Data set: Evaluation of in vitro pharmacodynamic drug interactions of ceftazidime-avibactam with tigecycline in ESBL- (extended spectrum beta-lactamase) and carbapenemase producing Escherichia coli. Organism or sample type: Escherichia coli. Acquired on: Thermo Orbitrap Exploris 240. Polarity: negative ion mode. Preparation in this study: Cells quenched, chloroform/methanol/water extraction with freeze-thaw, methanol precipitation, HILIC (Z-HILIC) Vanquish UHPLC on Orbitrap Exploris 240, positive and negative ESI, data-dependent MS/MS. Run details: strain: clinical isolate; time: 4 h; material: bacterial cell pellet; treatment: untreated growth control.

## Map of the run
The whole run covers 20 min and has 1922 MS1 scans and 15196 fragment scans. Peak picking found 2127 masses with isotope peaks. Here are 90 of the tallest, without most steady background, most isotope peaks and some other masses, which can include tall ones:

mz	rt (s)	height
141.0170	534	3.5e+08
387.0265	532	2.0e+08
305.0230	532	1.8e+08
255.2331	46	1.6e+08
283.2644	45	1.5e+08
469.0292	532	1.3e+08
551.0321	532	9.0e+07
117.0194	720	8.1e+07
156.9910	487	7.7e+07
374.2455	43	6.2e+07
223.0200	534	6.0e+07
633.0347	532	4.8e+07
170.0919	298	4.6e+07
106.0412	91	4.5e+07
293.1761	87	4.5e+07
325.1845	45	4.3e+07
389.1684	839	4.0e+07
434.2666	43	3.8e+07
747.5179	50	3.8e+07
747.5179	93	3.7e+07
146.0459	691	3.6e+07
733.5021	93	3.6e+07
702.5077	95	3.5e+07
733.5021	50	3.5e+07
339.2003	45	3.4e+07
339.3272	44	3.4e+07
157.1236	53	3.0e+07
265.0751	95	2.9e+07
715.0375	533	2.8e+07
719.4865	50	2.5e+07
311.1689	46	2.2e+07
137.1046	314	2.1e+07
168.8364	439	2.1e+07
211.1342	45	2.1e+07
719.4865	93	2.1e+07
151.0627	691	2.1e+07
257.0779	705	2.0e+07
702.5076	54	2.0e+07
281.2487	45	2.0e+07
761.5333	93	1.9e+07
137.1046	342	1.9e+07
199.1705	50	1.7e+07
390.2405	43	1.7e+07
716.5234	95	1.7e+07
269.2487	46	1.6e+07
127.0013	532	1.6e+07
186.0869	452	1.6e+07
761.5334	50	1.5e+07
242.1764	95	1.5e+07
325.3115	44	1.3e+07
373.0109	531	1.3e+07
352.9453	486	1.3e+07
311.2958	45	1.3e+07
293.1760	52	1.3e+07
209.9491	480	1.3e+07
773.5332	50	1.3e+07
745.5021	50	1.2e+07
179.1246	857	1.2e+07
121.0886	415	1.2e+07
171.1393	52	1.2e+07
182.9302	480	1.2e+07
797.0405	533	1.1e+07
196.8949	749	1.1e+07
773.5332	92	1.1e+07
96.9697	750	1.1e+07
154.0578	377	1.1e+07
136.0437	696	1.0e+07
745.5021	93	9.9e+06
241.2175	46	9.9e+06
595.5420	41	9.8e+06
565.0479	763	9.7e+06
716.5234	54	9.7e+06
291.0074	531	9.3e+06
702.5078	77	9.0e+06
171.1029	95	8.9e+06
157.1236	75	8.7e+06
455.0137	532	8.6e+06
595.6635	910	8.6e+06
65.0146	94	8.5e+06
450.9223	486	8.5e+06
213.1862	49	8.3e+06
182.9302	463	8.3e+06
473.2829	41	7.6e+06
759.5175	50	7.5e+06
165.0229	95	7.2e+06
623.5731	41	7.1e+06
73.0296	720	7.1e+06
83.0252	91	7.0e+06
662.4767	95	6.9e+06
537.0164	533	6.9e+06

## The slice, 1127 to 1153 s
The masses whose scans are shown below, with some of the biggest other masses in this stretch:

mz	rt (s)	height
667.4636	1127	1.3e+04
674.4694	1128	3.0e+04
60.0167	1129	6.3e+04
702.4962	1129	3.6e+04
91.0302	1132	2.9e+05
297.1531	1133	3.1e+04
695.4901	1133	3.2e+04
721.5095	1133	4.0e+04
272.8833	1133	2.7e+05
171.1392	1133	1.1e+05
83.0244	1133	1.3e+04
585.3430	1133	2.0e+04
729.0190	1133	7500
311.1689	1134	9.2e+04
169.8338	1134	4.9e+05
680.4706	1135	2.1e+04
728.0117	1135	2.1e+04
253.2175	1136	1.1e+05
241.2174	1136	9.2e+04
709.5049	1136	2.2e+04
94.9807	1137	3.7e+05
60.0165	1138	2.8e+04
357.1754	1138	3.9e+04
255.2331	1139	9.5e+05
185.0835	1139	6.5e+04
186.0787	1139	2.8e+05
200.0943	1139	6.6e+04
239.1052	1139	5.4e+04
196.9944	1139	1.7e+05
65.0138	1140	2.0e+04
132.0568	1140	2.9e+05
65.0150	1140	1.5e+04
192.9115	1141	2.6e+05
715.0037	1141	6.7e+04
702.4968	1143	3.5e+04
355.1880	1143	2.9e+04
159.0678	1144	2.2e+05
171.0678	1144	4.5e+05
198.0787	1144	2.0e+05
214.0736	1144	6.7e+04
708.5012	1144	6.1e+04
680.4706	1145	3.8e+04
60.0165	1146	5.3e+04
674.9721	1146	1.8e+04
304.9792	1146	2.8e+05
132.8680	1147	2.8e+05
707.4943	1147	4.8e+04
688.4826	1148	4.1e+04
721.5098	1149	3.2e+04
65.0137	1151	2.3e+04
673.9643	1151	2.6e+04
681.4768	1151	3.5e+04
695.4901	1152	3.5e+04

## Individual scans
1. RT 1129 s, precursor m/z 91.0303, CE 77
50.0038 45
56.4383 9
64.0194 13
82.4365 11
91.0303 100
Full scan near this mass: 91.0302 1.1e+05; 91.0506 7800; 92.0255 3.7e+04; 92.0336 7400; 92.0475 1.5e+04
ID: Likely formula C5H4N2 ([M-H]-, ion C5H3N2-).
Possible structures for C5H4N2 [M-H]- (probability):
- Pyrrole-2-carbonitrile, N#Cc1ccc[nH]1: 0.11
- 1H-pyrrole-3-carbonitrile, N#Cc1cc[nH]c1: 0.07
- pent-2-enedinitrile, N#CC=CCC#N: 0.03
- something else: 0.79
Fragment ions:
- 50.0038 C3N-
- 64.0194 C4H2N-
- 91.0303 C5H3N2- precursor

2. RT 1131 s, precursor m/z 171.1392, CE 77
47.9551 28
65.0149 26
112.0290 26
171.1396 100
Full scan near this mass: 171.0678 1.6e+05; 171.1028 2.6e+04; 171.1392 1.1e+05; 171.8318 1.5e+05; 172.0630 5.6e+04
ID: Ion formula C10H19O2-; adduct and structure open. The spectrum may be mixed.

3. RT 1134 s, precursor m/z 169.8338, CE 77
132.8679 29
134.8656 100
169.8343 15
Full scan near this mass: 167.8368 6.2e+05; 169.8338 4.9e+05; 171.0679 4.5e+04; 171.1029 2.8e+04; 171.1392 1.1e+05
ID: Likely inorganic or metal-containing ion.

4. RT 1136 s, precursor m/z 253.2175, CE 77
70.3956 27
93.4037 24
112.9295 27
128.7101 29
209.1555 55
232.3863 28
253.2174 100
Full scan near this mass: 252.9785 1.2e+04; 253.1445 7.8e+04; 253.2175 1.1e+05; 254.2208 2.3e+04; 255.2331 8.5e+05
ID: Ion formula C16H29O2-; adduct and structure open. This scan alone may not settle the call.

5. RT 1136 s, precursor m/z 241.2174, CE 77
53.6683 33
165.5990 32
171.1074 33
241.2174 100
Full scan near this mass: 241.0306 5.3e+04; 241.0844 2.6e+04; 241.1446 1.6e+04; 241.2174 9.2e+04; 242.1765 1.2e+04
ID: Ion formula C15H29O2-; adduct and structure open. This scan alone may not settle the call. The spectrum may be mixed.

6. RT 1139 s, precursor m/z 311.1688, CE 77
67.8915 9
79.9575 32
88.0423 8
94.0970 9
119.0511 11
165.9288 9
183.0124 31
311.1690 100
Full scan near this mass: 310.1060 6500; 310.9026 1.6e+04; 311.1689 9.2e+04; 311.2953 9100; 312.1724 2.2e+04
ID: Likely formula C17H28O3S ([M-H]-, ion C17H27O3S-).
Possible structures for C17H28O3S [M-H]- (probability):
- 4-undecan-3-ylbenzenesulfonic acid, CCCCCCCCC(CC)c1ccc(S(=O)(=O)O)cc1: 0.10
- C11-LAS, CCCCCCC(CCCC)c1ccc(S(=O)(=O)O)cc1: 0.07
- 4-undecan-6-ylbenzenesulfonic acid, CCCCCC(CCCCC)c1ccc(S(=O)(=O)O)cc1: 0.05
- 4-undecan-2-ylbenzenesulfonic acid, CCCCCCCCCC(C)c1ccc(S(=O)(=O)O)cc1: 0.04
- something else: 0.74
Fragment ions:
- 119.0511 C8H7O-
- 183.0124 C8H7O3S-
- 311.1690 C17H27O3S- precursor

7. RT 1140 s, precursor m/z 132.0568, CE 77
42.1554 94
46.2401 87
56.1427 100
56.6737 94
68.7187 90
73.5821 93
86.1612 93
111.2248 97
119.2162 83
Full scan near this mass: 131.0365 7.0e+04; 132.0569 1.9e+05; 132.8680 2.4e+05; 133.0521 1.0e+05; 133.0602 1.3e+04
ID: Ion formula C7H6N3-; adduct and structure open. This scan alone may not settle the call. Some main peaks are unassigned, so the spectrum may be mixed.

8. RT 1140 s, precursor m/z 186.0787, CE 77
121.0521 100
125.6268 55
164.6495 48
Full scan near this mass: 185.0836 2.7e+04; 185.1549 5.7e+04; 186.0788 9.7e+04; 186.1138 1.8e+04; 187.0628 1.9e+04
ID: Ion formula C9H8N5-; adduct and structure open. This scan alone may not settle the call. Some main peaks are unassigned, so the spectrum may be mixed.

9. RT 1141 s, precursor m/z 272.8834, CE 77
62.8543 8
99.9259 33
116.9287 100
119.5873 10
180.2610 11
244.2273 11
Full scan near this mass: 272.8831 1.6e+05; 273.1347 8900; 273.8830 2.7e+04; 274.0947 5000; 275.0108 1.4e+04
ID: Likely inorganic or metal-containing ion. This scan alone may not settle the call.

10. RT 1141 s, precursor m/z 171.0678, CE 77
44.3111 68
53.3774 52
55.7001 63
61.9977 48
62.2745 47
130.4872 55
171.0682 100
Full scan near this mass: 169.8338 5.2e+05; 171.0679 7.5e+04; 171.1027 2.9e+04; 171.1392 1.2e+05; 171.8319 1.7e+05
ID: Ion formula C9H7N4-; adduct and structure open. This scan alone may not settle the call. Some main peaks are unassigned, so the spectrum may be mixed. The spectrum may be mixed.

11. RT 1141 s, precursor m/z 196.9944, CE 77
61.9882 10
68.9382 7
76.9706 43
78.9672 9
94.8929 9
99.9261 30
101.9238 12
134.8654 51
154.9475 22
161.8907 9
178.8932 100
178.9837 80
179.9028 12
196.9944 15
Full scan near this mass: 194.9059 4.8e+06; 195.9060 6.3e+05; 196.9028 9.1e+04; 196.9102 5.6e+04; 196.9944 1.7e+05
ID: Likely inorganic or metal-containing ion. The spectrum may be mixed.

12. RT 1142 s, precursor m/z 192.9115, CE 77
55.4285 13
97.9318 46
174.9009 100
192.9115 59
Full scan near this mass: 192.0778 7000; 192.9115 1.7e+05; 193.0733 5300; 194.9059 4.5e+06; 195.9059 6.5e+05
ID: Likely inorganic or metal-containing ion. This scan alone may not settle the call.

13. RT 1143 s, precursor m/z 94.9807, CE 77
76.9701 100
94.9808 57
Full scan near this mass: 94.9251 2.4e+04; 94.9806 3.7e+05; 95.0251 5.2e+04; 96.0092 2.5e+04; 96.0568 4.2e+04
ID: Likely formula CH4O3S ([M-H]-, ion CH3O3S-). This scan alone may not settle the call.
Possible structures for CH4O3S [M-H]- (probability):
- Methanesulfonic acid, CS(=O)(=O)O: 0.29
- C=S(=O)(O)O: 0.04
- something else: 0.67
Fragment ions:
- 76.9701 CHO2S-
- 94.9808 CH3O3S- precursor

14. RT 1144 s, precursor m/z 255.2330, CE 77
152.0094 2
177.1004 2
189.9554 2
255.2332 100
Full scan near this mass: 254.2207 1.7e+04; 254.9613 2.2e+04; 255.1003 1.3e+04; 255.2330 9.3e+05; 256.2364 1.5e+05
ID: Ion formula C16H31O2-; adduct and structure open.

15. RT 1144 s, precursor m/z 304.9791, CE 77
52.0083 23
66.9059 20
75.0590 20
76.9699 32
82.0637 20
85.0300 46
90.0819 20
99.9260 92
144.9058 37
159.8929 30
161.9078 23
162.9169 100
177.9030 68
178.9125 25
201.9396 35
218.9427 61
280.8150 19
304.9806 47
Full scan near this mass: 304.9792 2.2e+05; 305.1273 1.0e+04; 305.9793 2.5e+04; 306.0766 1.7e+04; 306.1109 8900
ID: Likely inorganic or metal-containing ion.

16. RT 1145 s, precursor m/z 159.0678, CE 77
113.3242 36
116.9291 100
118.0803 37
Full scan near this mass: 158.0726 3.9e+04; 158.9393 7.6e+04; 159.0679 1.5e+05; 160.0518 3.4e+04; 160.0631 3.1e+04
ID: Best ion formula, uncertain: C8H7N4-. This scan alone may not settle the call. Some main peaks are unassigned, so the spectrum may be mixed. The spectrum may be mixed.

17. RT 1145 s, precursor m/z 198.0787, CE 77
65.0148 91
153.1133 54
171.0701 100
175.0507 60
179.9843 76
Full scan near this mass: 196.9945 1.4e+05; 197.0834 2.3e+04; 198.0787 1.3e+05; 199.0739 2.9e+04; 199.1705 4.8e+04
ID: Best ion formula, uncertain: C10H8N5-. This scan alone may not settle the call. Some main peaks are unassigned, so the spectrum may be mixed.

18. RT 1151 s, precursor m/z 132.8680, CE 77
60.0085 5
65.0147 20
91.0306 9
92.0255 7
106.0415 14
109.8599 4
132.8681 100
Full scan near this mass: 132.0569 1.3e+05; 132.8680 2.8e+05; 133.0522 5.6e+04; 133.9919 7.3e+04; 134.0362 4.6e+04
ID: Unassigned.

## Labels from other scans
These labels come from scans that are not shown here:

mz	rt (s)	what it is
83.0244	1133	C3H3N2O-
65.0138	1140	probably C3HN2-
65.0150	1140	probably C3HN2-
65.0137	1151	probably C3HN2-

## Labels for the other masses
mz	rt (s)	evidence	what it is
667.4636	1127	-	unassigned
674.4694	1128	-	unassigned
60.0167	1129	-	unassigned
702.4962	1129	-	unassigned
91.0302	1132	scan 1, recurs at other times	probably C5H4N2 [M-H]- (perhaps background, or a peak's tail)
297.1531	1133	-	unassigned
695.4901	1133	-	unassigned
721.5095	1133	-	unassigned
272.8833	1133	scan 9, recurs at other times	probably an inorganic or metal-containing ion (perhaps background, or a peak's tail)
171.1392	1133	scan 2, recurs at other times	probably C10H19O2- (the spectrum may be mixed) (perhaps background, or a peak's tail)
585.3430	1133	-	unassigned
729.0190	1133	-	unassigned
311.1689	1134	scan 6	probably C17H28O3S [M-H]-
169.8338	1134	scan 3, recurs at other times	probably an inorganic or metal-containing ion (perhaps background, or a peak's tail)
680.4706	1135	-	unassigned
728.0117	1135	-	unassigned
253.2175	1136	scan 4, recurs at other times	probably C16H29O2- (perhaps background, or a peak's tail)
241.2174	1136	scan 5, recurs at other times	probably C15H29O2- (the spectrum may be mixed) (perhaps background, or a peak's tail)
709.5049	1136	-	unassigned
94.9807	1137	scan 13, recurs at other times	probably CH4O3S [M-H]- (perhaps background, or a peak's tail)
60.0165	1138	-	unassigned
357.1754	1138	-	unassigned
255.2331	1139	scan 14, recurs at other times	probably C16H31O2- (perhaps background, or a peak's tail)
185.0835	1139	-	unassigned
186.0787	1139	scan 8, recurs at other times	probably C9H8N5- (the spectrum may be mixed) (perhaps background, or a peak's tail)
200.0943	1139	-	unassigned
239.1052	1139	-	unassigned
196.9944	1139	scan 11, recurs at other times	probably an inorganic or metal-containing ion (perhaps background, or a peak's tail)
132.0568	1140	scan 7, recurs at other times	probably C7H6N3- (the spectrum may be mixed) (perhaps background, or a peak's tail)
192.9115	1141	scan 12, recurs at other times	probably an inorganic or metal-containing ion (perhaps background, or a peak's tail)
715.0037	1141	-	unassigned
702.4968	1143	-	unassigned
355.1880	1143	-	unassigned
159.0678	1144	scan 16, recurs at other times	tentatively C8H7N4- (the spectrum may be mixed) (perhaps background, or a peak's tail)
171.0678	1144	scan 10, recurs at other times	probably C9H7N4- (the spectrum may be mixed) (perhaps background, or a peak's tail)
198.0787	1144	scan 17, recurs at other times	tentatively C10H8N5- (the spectrum may be mixed) (perhaps background, or a peak's tail)
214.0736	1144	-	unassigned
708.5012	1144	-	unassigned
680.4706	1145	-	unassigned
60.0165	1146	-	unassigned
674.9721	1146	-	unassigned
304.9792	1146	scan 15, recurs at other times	probably an inorganic or metal-containing ion (perhaps background, or a peak's tail)
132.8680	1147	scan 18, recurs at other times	unassigned (perhaps background, or a peak's tail)
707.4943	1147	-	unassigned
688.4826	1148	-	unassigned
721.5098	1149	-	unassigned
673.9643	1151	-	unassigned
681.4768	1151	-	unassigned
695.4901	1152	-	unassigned